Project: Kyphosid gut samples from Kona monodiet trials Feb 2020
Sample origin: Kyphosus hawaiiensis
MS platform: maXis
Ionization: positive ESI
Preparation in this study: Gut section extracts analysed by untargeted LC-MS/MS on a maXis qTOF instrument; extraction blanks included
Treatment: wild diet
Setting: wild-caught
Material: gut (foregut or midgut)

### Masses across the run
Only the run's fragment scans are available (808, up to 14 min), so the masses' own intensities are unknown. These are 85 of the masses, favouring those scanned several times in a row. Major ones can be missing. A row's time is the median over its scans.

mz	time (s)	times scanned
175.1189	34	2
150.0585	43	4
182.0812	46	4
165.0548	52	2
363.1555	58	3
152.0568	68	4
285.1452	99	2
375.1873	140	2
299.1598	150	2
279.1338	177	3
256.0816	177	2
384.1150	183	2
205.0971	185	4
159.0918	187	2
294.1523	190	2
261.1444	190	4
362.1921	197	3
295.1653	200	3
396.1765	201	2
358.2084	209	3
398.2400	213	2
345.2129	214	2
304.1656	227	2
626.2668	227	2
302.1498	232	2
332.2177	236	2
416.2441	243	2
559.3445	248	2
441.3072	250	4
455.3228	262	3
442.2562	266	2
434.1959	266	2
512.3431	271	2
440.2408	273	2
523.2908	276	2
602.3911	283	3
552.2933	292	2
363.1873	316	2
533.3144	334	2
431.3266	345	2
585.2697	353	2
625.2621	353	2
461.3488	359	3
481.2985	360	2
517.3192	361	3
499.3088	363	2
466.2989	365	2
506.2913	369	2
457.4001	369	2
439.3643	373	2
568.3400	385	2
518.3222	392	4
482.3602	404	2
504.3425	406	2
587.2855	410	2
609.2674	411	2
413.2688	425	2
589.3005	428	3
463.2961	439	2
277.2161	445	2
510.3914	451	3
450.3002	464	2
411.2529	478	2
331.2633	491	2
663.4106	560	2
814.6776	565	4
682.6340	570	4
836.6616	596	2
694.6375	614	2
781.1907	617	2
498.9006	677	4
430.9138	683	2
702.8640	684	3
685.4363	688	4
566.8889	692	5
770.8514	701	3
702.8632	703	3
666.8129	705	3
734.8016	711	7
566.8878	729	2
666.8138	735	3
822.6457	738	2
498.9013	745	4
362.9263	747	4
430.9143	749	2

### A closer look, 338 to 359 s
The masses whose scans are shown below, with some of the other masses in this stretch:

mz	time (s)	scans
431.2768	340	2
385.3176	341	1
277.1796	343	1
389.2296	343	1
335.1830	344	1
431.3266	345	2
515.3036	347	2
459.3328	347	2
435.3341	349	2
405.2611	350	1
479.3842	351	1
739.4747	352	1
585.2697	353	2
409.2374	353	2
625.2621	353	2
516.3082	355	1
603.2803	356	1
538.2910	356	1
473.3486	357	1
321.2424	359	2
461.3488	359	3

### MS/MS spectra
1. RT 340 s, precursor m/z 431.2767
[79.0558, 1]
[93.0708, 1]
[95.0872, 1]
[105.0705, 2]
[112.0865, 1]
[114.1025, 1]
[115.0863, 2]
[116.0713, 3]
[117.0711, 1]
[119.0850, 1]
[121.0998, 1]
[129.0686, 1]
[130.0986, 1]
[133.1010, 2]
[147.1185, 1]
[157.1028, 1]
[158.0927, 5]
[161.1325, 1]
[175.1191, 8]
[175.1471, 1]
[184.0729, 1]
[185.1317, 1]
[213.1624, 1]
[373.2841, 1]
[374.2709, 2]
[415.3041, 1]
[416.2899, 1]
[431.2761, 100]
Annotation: The ion is C24H40NaO5+. A better scan would help confirm this.

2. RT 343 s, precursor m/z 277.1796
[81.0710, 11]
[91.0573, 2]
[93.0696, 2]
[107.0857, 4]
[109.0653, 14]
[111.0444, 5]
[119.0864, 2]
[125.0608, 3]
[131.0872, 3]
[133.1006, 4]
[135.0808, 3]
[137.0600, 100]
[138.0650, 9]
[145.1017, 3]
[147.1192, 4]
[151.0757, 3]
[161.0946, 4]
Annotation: The ion is C17H25O3+.
Fragment ions: m/z 81.0710 C6H9+; m/z 109.0653 C7H9O+; m/z 111.0444 C6H7O2+; m/z 137.0600 C8H9O2+

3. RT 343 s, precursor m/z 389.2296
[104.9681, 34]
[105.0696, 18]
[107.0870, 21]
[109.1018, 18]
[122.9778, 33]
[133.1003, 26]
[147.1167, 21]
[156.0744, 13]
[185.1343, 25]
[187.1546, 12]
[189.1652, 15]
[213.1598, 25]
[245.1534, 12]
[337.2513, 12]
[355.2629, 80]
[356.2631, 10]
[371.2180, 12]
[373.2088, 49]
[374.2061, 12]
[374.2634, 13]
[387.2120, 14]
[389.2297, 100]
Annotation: Small ions: 147.1167 C11H15+, 109.1018 C8H13+, 105.0696 C8H9+.

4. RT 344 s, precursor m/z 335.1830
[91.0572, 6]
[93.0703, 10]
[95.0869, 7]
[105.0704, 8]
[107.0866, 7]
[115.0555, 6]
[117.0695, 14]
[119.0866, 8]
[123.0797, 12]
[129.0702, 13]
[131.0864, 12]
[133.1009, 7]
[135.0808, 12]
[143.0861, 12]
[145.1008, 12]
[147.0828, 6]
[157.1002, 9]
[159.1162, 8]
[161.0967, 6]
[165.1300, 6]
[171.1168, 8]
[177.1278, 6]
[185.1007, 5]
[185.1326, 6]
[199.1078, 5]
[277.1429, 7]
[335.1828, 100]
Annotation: Best ion formula, uncertain: C17H28NaO5+.
Fragment ions: m/z 93.0703 C7H9+; m/z 105.0704 C8H9+; m/z 107.0866 C8H11+; m/z 115.0555 C9H7+; m/z 117.0695 C9H9+; m/z 119.0866 C9H11+; m/z 129.0702 C10H9+; m/z 131.0864 C10H11+; m/z 133.1009 C10H13+; m/z 135.0808 C9H11O+; m/z 143.0861 C11H11+; m/z 145.1008 C11H13+; m/z 161.0967 C11H13O+; m/z 171.1168 C13H15+; m/z 177.1278 C12H17O+; m/z 185.1326 C14H17+; m/z 335.1828 precursor

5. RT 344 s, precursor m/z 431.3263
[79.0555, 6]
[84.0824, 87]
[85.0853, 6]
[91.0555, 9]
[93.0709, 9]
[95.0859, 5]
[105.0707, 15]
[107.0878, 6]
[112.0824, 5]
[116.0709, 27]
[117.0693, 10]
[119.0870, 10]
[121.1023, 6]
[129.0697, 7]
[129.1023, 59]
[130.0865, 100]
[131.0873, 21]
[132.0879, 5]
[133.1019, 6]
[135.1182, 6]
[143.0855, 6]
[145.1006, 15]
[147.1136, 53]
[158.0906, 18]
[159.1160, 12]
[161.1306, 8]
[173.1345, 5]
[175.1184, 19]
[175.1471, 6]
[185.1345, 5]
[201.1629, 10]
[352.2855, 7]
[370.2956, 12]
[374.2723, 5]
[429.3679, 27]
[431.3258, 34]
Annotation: Ion C26H43N2O3+, likely [M+H]+ of C26H42N2O3; structure open. A better scan would help confirm this.
Fragment ions: m/z 93.0709 C7H9+; m/z 95.0859 C7H11+; m/z 105.0707 C8H9+; m/z 116.0709 C5H10NO2+; m/z 117.0693 C9H9+; m/z 121.1023 C9H13+; m/z 129.0697 C10H9+; m/z 129.1023 C6H13N2O+; m/z 130.0865 C6H12NO2+; m/z 133.1019 C10H13+; m/z 143.0855 C11H11+; m/z 145.1006 C11H13+; m/z 147.1136 C6H15N2O2+; m/z 352.2855 C21H38NO3+; m/z 431.3258 precursor

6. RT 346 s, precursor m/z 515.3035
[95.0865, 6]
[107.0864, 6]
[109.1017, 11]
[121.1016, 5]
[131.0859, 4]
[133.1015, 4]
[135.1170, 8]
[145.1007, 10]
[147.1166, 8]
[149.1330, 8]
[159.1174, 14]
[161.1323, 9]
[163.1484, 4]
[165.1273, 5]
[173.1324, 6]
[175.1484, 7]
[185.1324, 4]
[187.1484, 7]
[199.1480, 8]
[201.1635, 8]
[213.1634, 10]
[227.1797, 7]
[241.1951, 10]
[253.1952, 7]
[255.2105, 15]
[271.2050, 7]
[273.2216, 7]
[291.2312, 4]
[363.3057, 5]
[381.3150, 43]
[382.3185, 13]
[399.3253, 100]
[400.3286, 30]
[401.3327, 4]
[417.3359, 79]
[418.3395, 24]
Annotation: Ion C27H47O7S+, likely [M+H]+ of C27H46O7S; structure open.

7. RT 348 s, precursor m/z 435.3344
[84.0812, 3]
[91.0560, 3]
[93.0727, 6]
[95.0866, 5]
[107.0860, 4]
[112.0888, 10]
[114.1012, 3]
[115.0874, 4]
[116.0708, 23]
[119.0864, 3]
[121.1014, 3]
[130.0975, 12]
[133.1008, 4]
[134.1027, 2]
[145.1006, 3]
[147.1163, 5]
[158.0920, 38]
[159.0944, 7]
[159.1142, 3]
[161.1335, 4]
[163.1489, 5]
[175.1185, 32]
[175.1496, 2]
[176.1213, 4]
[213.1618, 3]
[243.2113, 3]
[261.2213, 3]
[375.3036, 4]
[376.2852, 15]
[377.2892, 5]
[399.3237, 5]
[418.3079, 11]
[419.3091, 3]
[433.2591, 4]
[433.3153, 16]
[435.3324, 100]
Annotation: Precursor loses NH3 to 418.3079. Small ions: 163.1489 C12H19+, 130.0975 C5H12N3O+, 121.1014 C9H13+, 119.0864 C9H11+, 116.0708 C5H10NO2+, 115.0874 C5H11N2O+, 107.0860 C8H11+, 84.0812 C5H10N+.

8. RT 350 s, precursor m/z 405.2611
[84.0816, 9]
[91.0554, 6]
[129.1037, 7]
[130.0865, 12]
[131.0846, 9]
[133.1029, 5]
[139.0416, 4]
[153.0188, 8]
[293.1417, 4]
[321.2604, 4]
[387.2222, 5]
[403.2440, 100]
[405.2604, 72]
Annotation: Best ion formula, uncertain: C22H38NaO5+. A better scan would help confirm this.

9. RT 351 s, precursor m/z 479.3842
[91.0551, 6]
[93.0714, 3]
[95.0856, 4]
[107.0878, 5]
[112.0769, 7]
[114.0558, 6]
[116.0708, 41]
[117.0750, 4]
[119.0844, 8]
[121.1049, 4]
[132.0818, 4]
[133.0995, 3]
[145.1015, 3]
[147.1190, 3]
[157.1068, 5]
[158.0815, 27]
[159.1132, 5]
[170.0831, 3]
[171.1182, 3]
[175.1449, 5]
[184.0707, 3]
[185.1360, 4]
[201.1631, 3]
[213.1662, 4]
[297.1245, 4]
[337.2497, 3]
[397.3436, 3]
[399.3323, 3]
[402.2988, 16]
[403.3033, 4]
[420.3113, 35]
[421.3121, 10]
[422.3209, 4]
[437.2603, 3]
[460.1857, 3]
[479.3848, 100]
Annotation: Best ion formula, uncertain: C28H51N2O4+.
Fragment ions: m/z 91.0551 C7H7+; m/z 95.0856 C7H11+; m/z 112.0769 C6H10NO+; m/z 114.0558 C5H8NO2+; m/z 116.0708 C5H10NO2+; m/z 132.0818 C9H10N+; m/z 145.1015 C11H13+; m/z 158.0815 C7H12NO3+; m/z 159.1132 C7H15N2O2+; m/z 171.1182 C13H15+; m/z 175.1449 C8H19N2O2+; m/z 337.2497 C19H33N2O3+; m/z 397.3436 C23H45N2O3+; m/z 420.3113 C25H42NO4+; m/z 479.3848 precursor

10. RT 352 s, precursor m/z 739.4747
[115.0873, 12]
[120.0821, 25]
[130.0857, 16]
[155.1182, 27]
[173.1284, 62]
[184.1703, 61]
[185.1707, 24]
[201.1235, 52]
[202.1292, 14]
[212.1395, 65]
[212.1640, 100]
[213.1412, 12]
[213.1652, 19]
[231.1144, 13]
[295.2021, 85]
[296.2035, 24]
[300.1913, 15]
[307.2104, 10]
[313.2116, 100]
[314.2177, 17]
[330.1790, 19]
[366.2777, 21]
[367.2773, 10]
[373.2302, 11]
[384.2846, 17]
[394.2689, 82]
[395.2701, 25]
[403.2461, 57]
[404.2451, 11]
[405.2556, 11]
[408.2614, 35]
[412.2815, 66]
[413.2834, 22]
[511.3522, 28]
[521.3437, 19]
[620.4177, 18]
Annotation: Small ions: 155.1182 C8H15N2O+, 115.0873 C5H11N2O+.

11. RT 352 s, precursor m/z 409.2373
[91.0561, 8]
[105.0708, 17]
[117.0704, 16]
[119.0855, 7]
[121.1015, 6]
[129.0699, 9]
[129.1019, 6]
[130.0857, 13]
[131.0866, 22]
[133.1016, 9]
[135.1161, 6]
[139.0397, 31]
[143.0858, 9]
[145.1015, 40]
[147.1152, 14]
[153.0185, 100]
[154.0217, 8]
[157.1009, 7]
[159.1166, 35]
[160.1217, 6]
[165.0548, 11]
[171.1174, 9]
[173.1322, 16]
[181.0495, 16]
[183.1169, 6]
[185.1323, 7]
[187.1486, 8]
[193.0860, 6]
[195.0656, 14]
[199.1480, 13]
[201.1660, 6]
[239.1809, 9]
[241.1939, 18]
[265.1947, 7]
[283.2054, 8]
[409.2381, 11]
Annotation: Best ion formula, uncertain: C26H33O4+.
Fragment ions: m/z 105.0708 C8H9+; m/z 117.0704 C9H9+; m/z 119.0855 C9H11+; m/z 121.1015 C9H13+; m/z 129.0699 C10H9+; m/z 131.0866 C10H11+; m/z 133.1016 C10H13+; m/z 139.0397 C7H7O3+; m/z 143.0858 C11H11+; m/z 145.1015 C11H13+; m/z 153.0185 C7H5O4+; m/z 157.1009 C12H13+; m/z 159.1166 C12H15+; m/z 165.0548 C9H9O3+; m/z 171.1174 C13H15+; m/z 173.1322 C13H17+; m/z 181.0495 C9H9O4+; m/z 183.1169 C14H15+; m/z 185.1323 C14H17+; m/z 187.1486 C14H19+; m/z 193.0860 C11H13O3+; m/z 195.0656 C10H11O4+; m/z 199.1480 C15H19+; m/z 239.1809 C18H23+; m/z 283.2054 C20H27O+; m/z 409.2381 precursor

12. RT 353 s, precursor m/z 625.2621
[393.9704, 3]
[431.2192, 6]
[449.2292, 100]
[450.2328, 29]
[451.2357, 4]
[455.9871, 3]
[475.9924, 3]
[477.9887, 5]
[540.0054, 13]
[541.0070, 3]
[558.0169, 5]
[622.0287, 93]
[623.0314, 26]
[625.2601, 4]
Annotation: Best ion formula, uncertain: C32H42NaO11+. This ion alone may not settle the call. Some main peaks are unassigned, so the spectrum may be mixed.

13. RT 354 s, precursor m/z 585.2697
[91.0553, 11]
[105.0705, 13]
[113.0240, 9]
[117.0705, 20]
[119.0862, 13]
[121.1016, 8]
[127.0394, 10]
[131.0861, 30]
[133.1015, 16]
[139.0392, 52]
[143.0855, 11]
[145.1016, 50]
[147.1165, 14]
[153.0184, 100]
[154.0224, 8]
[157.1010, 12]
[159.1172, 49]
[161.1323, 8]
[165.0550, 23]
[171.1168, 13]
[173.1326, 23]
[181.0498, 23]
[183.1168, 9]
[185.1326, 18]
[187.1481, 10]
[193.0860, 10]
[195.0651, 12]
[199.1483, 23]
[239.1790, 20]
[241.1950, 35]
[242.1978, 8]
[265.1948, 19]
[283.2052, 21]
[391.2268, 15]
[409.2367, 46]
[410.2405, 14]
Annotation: Best ion formula, uncertain: C32H41O10+. This ion alone may not settle the call.
Fragment ions: m/z 91.0553 C7H7+; m/z 105.0705 C8H9+; m/z 113.0240 C5H5O3+; m/z 117.0705 C9H9+; m/z 119.0862 C9H11+; m/z 121.1016 C9H13+; m/z 127.0394 C6H7O3+; m/z 131.0861 C10H11+; m/z 133.1015 C10H13+; m/z 139.0392 C7H7O3+; m/z 143.0855 C11H11+; m/z 145.1016 C11H13+; m/z 147.1165 C11H15+; m/z 153.0184 C7H5O4+; m/z 157.1010 C12H13+; m/z 159.1172 C12H15+; m/z 161.1323 C12H17+; m/z 165.0550 C9H9O3+; m/z 171.1168 C13H15+; m/z 173.1326 C13H17+; m/z 181.0498 C9H9O4+; m/z 183.1168 C14H15+; m/z 185.1326 C14H17+; m/z 187.1481 C14H19+; m/z 193.0860 C11H13O3+; m/z 195.0651 C10H11O4+; m/z 199.1483 C15H19+; m/z 241.1950 C18H25+; m/z 265.1948 C20H25+; m/z 391.2268 C26H31O3+

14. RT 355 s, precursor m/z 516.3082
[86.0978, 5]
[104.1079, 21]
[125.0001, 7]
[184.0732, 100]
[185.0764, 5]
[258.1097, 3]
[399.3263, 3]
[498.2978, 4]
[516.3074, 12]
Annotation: lysophosphatidylcholine; LPC 18:4; C26H46NO7P; [M+H]+. The chain is known only by its carbons and double bonds.
Fragment ions: m/z 104.1079 C5H14NO+; m/z 125.0001 C2H6O4P+; m/z 184.0732 C5H15NO4P+; m/z 516.3074 precursor

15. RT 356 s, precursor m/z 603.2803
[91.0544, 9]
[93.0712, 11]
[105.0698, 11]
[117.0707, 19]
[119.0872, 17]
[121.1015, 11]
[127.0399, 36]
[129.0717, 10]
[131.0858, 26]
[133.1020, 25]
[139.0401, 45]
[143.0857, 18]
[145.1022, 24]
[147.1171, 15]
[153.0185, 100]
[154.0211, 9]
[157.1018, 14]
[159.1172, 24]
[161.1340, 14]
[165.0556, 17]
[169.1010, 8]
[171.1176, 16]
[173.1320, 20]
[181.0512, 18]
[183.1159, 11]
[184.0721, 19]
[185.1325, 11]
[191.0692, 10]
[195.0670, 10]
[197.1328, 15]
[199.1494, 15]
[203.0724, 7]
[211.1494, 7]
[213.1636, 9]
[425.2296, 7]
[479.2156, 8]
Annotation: Best ion formula, uncertain: C32H43O11+.
Fragment ions: m/z 91.0544 C7H7+; m/z 105.0698 C8H9+; m/z 117.0707 C9H9+; m/z 121.1015 C9H13+; m/z 127.0399 C6H7O3+; m/z 131.0858 C10H11+; m/z 133.1020 C10H13+; m/z 139.0401 C7H7O3+; m/z 143.0857 C11H11+; m/z 145.1022 C11H13+; m/z 147.1171 C11H15+; m/z 153.0185 C7H5O4+; m/z 157.1018 C12H13+; m/z 159.1172 C12H15+; m/z 165.0556 C9H9O3+; m/z 169.1010 C13H13+; m/z 171.1176 C13H15+; m/z 173.1320 C13H17+; m/z 185.1325 C14H17+; m/z 197.1328 C15H17+; m/z 199.1494 C15H19+; m/z 211.1494 C16H19+; m/z 213.1636 C16H21+

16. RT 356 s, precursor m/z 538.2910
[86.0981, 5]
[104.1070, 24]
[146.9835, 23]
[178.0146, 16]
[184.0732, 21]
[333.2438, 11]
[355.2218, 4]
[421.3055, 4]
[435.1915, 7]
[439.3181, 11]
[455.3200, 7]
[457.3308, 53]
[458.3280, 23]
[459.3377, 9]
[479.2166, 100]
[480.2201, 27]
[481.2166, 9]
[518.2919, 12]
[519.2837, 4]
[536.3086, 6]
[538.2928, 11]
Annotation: Appears at about the same time as scan 14, and the two masses fit one molecule, C26H46NO7P, as [M+H]+ there and [M+Na]+ here. A weak lead: LPC 18:4, C26H46NO7P, [M+Na]+. A better scan would help confirm this.
Fragment ions: m/z 104.1070 C5H14NO+; m/z 146.9835 C4H4O4P+; m/z 333.2438 C21H33O3+; m/z 435.1915 C21H33NaO6P+; m/z 479.2166 C23H37NaO7P+; m/z 538.2928 precursor

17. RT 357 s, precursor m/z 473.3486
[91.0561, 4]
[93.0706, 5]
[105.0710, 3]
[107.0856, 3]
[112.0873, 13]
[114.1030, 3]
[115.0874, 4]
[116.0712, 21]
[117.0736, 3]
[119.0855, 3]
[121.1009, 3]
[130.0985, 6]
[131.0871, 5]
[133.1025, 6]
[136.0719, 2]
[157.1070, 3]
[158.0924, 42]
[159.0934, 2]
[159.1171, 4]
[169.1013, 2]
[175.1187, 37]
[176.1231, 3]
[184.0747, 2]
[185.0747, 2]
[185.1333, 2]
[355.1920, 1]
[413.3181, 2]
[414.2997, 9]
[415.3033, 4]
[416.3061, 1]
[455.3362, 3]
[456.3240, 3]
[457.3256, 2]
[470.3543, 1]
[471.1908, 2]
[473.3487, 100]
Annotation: Ion C27H45N4O3+, likely [M+H]+ of C27H44N4O3; structure open.
Fragment ions: m/z 93.0706 C7H9+; m/z 105.0710 C8H9+; m/z 107.0856 C8H11+; m/z 112.0873 C5H10N3+; m/z 114.1030 C5H12N3+; m/z 115.0874 C5H11N2O+; m/z 116.0712 C5H10NO2+; m/z 119.0855 C9H11+; m/z 121.1009 C9H13+; m/z 130.0985 C5H12N3O+; m/z 158.0924 C6H12N3O2+; m/z 159.1171 C12H15+; m/z 169.1013 C13H13+; m/z 175.1187 C6H15N4O2+; m/z 185.1333 C14H17+; m/z 413.3181 C26H41N2O2+; m/z 414.2997 C24H38N4O2+•; m/z 456.3240 C27H42N3O3+; m/z 473.3487 precursor

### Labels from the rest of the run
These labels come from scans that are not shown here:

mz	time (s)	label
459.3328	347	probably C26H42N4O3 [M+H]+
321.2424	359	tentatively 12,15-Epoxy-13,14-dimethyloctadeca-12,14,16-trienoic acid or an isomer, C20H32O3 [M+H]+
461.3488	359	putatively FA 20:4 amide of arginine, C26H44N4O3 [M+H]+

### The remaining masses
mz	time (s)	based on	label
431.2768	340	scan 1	probably C24H40NaO5+
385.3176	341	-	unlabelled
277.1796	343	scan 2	C17H25O3+
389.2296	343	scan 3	unlabelled
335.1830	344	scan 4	tentatively C17H28NaO5+
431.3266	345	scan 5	probably C26H42N2O3 [M+H]+
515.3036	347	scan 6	probably C27H46O7S [M+H]+
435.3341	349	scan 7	unlabelled
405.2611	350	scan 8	tentatively C22H38NaO5+
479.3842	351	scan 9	tentatively C28H51N2O4+
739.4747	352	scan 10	unlabelled
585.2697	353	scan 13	tentatively C32H41O10+
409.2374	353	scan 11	tentatively C26H33O4+
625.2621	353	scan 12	tentatively C32H42NaO11+ (the spectrum may be mixed)
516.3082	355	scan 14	LPC 18:4, C26H46NO7P [M+H]+
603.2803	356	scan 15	tentatively C32H43O11+
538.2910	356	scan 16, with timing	probably [M+Na]+ of the molecule that gives 516.3082 (LPC 18:4)
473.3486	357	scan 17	probably C27H44N4O3 [M+H]+

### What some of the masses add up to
- At 355 s, 2 masses probably come from one molecule, LPC 18:4 (C26H46NO7P): 516.3082 [M+H]+ and 538.2910 [M+Na]+.